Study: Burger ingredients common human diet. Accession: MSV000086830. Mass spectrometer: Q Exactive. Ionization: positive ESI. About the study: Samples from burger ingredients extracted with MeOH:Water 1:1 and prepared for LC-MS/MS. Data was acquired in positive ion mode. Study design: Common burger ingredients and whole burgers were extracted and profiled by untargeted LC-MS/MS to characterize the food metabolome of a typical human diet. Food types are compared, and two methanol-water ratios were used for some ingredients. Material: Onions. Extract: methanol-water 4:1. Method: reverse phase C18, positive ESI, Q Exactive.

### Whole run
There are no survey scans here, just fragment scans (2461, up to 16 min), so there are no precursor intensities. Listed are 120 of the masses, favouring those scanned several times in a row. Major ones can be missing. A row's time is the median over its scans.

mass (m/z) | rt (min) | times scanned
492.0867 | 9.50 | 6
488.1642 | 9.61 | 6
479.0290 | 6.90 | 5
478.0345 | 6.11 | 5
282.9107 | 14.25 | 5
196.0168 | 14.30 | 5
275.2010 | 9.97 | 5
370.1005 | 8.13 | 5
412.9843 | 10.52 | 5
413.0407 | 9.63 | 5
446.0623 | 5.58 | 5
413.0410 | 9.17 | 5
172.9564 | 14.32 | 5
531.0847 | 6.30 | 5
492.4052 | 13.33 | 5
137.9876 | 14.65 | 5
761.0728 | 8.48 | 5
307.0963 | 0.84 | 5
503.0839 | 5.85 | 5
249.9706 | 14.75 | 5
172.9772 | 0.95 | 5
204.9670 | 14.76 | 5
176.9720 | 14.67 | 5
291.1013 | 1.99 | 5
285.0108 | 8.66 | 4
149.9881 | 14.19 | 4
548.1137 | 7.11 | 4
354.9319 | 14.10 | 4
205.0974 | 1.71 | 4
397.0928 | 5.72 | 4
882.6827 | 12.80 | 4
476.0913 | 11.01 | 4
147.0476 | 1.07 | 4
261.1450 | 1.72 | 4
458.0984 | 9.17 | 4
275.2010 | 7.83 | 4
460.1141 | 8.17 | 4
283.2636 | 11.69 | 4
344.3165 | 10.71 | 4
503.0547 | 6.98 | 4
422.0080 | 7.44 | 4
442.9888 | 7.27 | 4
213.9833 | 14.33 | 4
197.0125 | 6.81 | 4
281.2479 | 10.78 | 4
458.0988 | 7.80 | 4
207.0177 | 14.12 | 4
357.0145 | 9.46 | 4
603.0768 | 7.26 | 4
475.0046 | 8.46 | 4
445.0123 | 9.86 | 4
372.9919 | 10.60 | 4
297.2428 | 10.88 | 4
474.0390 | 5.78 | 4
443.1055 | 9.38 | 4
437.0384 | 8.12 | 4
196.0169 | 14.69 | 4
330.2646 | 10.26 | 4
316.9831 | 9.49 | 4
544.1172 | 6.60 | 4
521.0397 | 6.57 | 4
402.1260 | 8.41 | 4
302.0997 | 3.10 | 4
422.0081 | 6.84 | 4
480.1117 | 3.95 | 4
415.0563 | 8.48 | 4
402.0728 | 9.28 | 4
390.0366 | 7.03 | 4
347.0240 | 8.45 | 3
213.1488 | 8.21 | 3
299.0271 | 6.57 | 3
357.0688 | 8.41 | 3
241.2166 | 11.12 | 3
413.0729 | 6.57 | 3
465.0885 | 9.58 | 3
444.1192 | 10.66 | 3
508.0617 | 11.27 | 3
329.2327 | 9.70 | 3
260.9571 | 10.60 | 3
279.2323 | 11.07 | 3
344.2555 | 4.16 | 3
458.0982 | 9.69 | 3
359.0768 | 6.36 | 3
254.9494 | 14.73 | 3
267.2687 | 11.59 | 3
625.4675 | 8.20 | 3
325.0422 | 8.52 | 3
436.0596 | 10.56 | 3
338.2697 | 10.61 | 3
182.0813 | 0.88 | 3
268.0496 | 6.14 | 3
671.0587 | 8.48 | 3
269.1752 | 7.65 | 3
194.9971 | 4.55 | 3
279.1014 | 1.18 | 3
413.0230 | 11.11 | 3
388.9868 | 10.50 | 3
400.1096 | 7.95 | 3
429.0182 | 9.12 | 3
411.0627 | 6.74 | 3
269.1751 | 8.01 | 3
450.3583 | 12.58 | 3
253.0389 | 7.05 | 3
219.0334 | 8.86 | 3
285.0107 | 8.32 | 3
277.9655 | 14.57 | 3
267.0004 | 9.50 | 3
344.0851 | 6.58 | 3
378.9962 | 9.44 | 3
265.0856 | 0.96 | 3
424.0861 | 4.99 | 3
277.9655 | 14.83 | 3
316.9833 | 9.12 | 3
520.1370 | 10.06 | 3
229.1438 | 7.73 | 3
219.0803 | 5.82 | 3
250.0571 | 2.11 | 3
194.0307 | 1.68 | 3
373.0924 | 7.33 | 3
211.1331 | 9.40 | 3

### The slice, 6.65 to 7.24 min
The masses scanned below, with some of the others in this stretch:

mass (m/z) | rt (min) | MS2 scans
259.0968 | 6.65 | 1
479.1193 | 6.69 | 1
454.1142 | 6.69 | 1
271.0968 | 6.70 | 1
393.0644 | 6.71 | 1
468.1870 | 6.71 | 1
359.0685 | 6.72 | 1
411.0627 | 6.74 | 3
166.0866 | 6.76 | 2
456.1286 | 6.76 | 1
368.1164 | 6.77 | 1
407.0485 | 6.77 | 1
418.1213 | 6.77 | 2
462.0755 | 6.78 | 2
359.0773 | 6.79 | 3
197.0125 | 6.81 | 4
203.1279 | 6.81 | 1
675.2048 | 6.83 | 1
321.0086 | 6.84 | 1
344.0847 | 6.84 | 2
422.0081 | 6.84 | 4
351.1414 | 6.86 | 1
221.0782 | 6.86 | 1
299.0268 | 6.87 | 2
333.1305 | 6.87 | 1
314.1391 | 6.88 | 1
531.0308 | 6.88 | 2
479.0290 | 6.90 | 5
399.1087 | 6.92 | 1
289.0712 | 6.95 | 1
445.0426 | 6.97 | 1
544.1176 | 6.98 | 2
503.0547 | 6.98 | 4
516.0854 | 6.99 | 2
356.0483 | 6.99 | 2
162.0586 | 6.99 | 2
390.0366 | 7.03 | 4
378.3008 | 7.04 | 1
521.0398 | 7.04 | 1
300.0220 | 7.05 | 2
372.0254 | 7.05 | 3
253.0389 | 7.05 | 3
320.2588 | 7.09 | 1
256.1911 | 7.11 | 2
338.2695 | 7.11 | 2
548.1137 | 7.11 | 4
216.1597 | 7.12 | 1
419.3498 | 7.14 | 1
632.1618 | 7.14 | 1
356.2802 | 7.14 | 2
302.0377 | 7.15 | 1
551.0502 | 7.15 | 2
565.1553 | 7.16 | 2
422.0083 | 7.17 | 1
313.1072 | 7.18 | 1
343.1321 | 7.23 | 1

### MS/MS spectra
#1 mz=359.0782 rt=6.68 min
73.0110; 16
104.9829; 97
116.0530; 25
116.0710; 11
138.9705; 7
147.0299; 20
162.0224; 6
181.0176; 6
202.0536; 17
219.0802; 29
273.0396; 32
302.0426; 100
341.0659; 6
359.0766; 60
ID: Low-mass fragments fit 116.0710 C5H10NO2+.

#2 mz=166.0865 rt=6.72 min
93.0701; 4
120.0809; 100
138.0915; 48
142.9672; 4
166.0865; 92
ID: Ion formula C9H12NO2+; adduct and structure open. (p = 1.00). Class: Pyridines and derivatives.
Peaks: 166.0865 C9H12NO2+ (precursor) | 138.0915 C8H12NO+ | 120.0809 C8H10N+

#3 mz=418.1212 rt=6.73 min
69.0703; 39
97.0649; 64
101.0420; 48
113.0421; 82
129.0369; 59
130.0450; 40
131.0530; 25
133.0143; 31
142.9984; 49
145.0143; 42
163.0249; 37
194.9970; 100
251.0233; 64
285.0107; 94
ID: Low-mass fragments fit 97.0649 C6H9O+, 69.0703 C5H9+.

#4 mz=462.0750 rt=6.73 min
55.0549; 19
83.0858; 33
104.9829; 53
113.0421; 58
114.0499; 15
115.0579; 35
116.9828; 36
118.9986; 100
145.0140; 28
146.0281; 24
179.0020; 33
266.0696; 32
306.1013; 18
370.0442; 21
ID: Low-mass fragments fit 83.0858 C6H11+, 55.0549 C4H7+. Ranked ion formulas (unconfirmed): C14H24NO12S2+ 0.12.

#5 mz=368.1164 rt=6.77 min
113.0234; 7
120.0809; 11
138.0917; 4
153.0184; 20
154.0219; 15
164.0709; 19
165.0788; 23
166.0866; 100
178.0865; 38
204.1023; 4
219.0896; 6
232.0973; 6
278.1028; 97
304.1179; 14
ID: Ranked ion formulas (unconfirmed): C17H22NO6S+ 0.54. Top candidate: [M+H]+ of C17H21NO6S. Under C17H22NO6S+: peaks explained: 304.1179 C16H18NO5+, 278.1028 C14H16NO5+, 232.0973 C13H14NO3+, 204.1023 C12H14NO2+, 178.0865 C10H12NO2+, 166.0866 C9H12NO2+, 164.0709 C9H10NO2+, 153.0184 C7H5O4+, 138.0917 C8H12NO+, 120.0809 C8H10N+, 113.0234 C5H5O3+.

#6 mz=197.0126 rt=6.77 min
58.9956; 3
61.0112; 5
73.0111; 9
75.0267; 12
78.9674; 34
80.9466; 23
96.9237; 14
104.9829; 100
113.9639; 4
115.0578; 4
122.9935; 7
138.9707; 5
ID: Tentative composition C6H13OS3+. (p = 0.87).
Chance of each structure for C6H12OS3 [M+H]+: C=CC[S+]([O-])C(CS)CS (in silico) 0.09 | CC=CSSSCC(C)O (in silico) 0.03 | none of these 0.88
Peaks: 138.9707 C3H7S3+ | 122.9935 C3H7OS2+ | 104.9829 C3H5S2+ | 80.9466 HOS2+ | 78.9674 CH3S2+ | 75.0267 C3H7S+ | 73.0111 C3H5S+ | 61.0112 C2H5S+

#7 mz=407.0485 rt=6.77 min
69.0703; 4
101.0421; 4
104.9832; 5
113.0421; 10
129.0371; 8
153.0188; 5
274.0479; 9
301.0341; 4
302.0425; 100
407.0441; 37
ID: Ranked ion formulas (unconfirmed): C16H15N4O5S2+ 0.59. Top candidate: [M+H]+ of C16H14N4O5S2. Under C16H15N4O5S2+: assigned product ions: 302.0425 C14H12N3OS2+, 274.0479 C13H12N3S2+, 153.0188 C7H5O4+, 129.0371 C6H9OS+, 113.0421 C6H9S+, 104.9832 C3H5S2+, 101.0421 C5H9S+.

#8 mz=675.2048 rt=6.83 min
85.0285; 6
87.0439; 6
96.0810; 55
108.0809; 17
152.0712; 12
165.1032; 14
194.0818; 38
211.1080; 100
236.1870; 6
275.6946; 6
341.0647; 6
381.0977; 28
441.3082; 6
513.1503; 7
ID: Low-mass fragments fit 152.0712 C8H10NO2+, 108.0809 C7H10N+, 96.0810 C6H10N+, 87.0439 C4H7O2+, 85.0285 C4H5O2+.

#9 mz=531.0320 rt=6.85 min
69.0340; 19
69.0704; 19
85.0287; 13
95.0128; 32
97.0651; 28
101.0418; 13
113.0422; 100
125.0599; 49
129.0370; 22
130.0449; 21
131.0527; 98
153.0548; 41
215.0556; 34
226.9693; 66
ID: Low-mass fragments fit 153.0548 C8H9O3+, 125.0599 C7H9O2+, 97.0651 C6H9O+, 95.0128 C5H3O2+, 85.0287 C4H5O2+, 69.0704 C5H9+, 69.0340 C4H5O+.

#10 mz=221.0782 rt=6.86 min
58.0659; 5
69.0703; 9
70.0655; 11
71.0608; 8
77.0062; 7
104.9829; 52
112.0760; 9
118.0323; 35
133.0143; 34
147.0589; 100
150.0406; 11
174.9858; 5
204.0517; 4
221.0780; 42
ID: Low-mass fragments fit 71.0608 C3H7N2+, 70.0655 C4H8N+, 69.0703 C5H9+. Ranked ion formulas (unconfirmed): C8H17N2OS2+ 0.19.

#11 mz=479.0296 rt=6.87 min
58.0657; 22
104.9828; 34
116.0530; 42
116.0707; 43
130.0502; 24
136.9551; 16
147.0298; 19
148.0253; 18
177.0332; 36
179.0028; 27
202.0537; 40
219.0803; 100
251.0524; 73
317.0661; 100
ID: Low-mass fragments fit 130.0502 C5H8NO3+, 116.0707 C5H10NO2+, 58.0657 C3H8N+.

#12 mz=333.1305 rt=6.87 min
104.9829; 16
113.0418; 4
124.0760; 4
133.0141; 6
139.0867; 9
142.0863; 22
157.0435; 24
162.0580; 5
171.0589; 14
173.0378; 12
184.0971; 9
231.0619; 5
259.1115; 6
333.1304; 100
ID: Ranked ion formulas (unconfirmed): C14H25N2O3S2+ 0.54. Top candidate: [M+H]+ of C14H24N2O3S2. Under C14H25N2O3S2+: assigned product ions: 259.1115 C11H19N2O3S+, 231.0619 C9H15N2OS2+, 184.0971 C9H14NO3+, 173.0378 C6H9N2O2S+, 171.0589 C7H11N2OS+, 162.0580 C6H12NO2S+, 157.0435 C6H9N2OS+, 142.0863 C7H12NO2+, 139.0867 C7H11N2O+, 133.0141 C5H9S2+, 124.0760 C7H10NO+, 113.0418 C6H9S+, 104.9829 C3H5S2+.

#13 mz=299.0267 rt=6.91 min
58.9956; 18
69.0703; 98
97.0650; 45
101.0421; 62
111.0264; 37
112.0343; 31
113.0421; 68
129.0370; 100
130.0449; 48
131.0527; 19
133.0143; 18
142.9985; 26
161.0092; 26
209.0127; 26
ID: Ranked ion formulas (unconfirmed): C10H11N4O3S2+ 0.52. Top candidate: [M+H]+ of C10H10N4O3S2. Under C10H11N4O3S2+: assigned ions: 209.0127 C7H5N4O2S+, 142.9985 C6H7S2+, 129.0370 C6H9OS+, 113.0421 C6H9S+, 111.0264 C6H7S+, 97.0650 C6H9O+, 58.9956 C2H3S+.

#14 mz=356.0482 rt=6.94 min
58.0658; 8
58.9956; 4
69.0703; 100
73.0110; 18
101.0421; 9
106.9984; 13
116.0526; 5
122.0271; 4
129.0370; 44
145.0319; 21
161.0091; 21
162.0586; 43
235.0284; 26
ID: Low-mass fragments fit 69.0703 C5H9+, 58.0658 C3H8N+.

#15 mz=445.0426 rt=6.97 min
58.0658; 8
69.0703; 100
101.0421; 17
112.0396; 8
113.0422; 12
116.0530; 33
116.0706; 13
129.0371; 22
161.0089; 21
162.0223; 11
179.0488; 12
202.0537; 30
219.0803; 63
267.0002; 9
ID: Low-mass fragments fit 116.0706 C5H10NO2+, 112.0396 C5H6NO2+, 69.0703 C5H9+, 58.0658 C3H8N+. Ranked ion formulas (unconfirmed): C22H13N4O3S2+ 0.26.

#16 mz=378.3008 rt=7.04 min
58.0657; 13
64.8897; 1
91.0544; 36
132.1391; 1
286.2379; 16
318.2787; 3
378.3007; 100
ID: Ion formula C23H40NO3+; adduct and structure open. (p = 1.00).
Peaks: 378.3007 C23H40NO3+ (precursor) | 318.2787 C21H36NO+ | 286.2379 C16H32NO3+ | 132.1391 C7H18NO+ | 91.0544 C7H7+ | 58.0657 C3H8N+

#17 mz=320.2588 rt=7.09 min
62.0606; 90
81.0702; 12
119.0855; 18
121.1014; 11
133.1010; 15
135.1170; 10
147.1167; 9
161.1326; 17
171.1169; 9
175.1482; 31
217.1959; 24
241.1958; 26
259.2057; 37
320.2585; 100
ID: Fragments are those of a N-acylethanolamine. Mass fits NAE 18:4, C20H33NO2, as [M+H]+.
Peaks: 320.2585 C20H34NO2+ (precursor) | 259.2057 C18H27O+ | 241.1958 C18H25+ | 217.1959 C16H25+ | 175.1482 C13H19+ | 171.1169 C13H15+ | 161.1326 C12H17+ | 147.1167 C11H15+ | 135.1170 C10H15+ | 133.1010 C10H13+ | 121.1014 C9H13+ | 119.0855 C9H11+ | 81.0702 C6H9+ | 62.0606 C2H8NO+

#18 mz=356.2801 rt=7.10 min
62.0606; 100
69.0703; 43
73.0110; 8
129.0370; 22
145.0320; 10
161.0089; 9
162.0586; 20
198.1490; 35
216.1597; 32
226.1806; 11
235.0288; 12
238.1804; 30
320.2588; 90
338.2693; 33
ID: C20H38NO4+; most likely C20H37NO4 as [M+H]+. No structure assigned. (p = 0.88).
Peaks: 338.2693 C20H36NO3+ | 320.2588 C20H34NO2+ | 238.1804 C14H24NO2+ | 226.1806 C13H24NO2+ | 216.1597 C11H22NO3+ | 198.1490 C11H20NO2+ | 69.0703 C5H9+ | 62.0606 C2H8NO+

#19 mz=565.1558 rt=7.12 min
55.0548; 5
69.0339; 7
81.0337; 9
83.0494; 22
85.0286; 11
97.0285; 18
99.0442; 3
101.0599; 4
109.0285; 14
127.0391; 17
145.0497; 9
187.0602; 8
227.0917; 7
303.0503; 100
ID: Ion formula C26H29O14+; adduct and structure open. (p = 1.00). Class: Flavonoids.
Peaks: 303.0503 C15H11O7+ | 227.0917 C11H15O5+ | 187.0602 C8H11O5+ | 145.0497 C6H9O4+ | 127.0391 C6H7O3+ | 109.0285 C6H5O2+ | 97.0285 C5H5O2+ | 85.0286 C4H5O2+ | 83.0494 C5H7O+ | 81.0337 C5H5O+ | 69.0339 C4H5O+ | 55.0548 C4H7+

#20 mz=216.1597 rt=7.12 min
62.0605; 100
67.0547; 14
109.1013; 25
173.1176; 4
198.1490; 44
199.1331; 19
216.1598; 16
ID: Ion formula C11H22NO3+; adduct and structure open. (p = 1.00). Class: Organonitrogen compounds. Possibly formed in the source.
Peaks: 216.1598 C11H22NO3+ (precursor) | 199.1331 C11H19O3+ | 198.1490 C11H20NO2+ | 173.1176 C9H17O3+ | 109.1013 C8H13+ | 67.0547 C5H7+ | 62.0605 C2H8NO+

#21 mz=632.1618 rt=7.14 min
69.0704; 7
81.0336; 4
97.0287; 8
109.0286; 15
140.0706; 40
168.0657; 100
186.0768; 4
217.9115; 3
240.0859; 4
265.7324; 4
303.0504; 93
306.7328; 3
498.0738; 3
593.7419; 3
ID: Ranked ion formulas (unconfirmed): C29H30NO15+ 0.84. Under C29H30NO15+: assigned ions: 303.0504 C15H11O7+, 168.0657 C8H10NO3+, 109.0286 C6H5O2+, 97.0287 C5H5O2+, 81.0336 C5H5O+, 69.0704 C5H9+.

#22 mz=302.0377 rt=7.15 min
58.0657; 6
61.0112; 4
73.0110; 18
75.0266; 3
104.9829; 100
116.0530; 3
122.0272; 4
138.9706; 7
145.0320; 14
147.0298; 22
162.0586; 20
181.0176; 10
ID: Low-mass fragments fit 58.0657 C3H8N+.

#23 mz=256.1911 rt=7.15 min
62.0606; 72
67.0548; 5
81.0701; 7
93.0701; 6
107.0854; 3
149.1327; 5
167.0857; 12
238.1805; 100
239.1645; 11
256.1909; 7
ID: Ion formula C14H26NO3+; adduct and structure open. (p = 0.99).
Peaks: 256.1909 C14H26NO3+ (precursor) | 239.1645 C14H23O3+ | 238.1805 C14H24NO2+ | 149.1327 C11H17+ | 93.0701 C7H9+ | 81.0701 C6H9+ | 67.0548 C5H7+ | 62.0606 C2H8NO+

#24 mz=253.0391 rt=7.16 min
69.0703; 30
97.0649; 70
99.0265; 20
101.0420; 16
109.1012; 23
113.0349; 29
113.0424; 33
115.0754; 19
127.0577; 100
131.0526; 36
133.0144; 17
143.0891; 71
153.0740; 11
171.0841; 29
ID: Tentative composition C9H17O2S3+. The call may need more than this one scan. (p = 0.50).
Peaks: 171.0841 C9H15OS+ | 153.0740 C9H13S+ | 143.0891 C8H15S+ | 133.0144 C5H9S2+ | 131.0526 C6H11OS+ | 127.0577 C7H11S+ | 115.0754 C6H11O2+ | 113.0424 C6H9S+ | 109.1012 C8H13+ | 101.0420 C5H9S+ | 99.0265 C5H7S+ | 97.0649 C6H9O+ | 69.0703 C5H9+

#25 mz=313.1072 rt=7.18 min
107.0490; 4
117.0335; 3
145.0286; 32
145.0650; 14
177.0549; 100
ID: Ion formula C18H17O5+; adduct and structure open. (p = 0.99).
Peaks: 177.0549 C10H9O3+ | 145.0650 C10H9O+ | 145.0286 C9H5O2+

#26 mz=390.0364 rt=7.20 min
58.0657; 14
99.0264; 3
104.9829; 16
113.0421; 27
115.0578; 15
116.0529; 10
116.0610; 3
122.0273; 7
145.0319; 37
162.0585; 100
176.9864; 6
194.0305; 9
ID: Low-mass fragments fit 58.0657 C3H8N+.

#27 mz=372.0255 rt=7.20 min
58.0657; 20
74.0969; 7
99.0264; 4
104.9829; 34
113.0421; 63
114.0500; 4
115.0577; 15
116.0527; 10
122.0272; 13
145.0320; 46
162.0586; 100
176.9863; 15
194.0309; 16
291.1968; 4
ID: Low-mass fragments fit 74.0969 C4H12N+, 58.0657 C3H8N+.

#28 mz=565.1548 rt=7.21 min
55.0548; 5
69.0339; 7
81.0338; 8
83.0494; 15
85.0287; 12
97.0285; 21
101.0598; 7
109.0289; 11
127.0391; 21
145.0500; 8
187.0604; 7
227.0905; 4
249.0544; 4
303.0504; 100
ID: Ion formula C26H29O14+; adduct and structure open. (p = 1.00). Class: Flavonoids.
Peaks: 303.0504 C15H11O7+ | 249.0544 C16H9O3+ | 187.0604 C8H11O5+ | 145.0500 C6H9O4+ | 127.0391 C6H7O3+ | 109.0289 C6H5O2+ | 101.0598 C5H9O2+ | 97.0285 C5H5O2+ | 85.0287 C4H5O2+ | 83.0494 C5H7O+ | 81.0338 C5H5O+ | 69.0339 C4H5O+ | 55.0548 C4H7+

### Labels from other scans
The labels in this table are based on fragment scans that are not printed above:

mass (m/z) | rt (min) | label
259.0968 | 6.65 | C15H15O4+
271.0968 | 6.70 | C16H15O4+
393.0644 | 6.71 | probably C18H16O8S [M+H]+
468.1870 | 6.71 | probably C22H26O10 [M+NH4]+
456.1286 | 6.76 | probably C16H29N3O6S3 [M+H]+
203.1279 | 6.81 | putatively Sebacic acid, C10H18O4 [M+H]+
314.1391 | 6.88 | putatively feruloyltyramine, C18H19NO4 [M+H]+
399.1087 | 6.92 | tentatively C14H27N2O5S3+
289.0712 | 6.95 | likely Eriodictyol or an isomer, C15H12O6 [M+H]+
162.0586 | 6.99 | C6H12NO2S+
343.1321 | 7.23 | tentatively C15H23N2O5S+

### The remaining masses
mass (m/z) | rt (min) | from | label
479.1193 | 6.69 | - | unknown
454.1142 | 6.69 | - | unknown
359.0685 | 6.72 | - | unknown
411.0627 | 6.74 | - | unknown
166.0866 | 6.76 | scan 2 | C9H12NO2+
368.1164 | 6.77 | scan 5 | unknown
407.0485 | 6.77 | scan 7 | unknown
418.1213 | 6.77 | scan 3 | unknown
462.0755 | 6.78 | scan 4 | unknown
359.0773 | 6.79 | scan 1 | unknown
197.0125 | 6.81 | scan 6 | tentatively C6H13OS3+
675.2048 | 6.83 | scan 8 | unknown
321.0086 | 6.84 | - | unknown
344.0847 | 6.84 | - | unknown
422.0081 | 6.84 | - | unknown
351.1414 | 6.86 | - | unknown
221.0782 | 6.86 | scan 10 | unknown
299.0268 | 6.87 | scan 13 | unknown
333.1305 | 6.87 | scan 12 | unknown
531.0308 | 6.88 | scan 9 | unknown
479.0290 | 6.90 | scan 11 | unknown
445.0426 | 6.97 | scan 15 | unknown
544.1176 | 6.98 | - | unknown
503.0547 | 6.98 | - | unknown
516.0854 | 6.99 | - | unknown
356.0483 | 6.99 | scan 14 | unknown
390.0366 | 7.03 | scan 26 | unknown
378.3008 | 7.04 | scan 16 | C23H40NO3+
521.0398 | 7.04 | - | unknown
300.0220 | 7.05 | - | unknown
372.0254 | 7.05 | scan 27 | unknown
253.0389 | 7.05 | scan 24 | tentatively C9H17O2S3+
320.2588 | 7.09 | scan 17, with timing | NAE 18:4, C20H33NO2 [M+H]+, though it may just be [M+H-2H2O]+ of the molecule that gives 356.2802 (C20H37NO4)
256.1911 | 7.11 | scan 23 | C14H26NO3+
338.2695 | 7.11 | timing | probably [M+H-H2O]+ of the molecule that gives 356.2802 (C20H37NO4)
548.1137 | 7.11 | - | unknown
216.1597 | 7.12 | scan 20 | C11H22NO3+
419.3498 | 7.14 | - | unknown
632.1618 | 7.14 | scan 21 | unknown
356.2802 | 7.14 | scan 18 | probably C20H37NO4 [M+H]+
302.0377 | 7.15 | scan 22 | unknown
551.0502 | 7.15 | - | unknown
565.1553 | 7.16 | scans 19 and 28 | C26H29O14+
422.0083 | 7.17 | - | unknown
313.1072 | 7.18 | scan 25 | C18H17O5+

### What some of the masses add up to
- At 7.14 min, 2 masses probably come from one molecule, C20H37NO4: 356.2802 [M+H]+ and 338.2695 [M+H-H2O]+.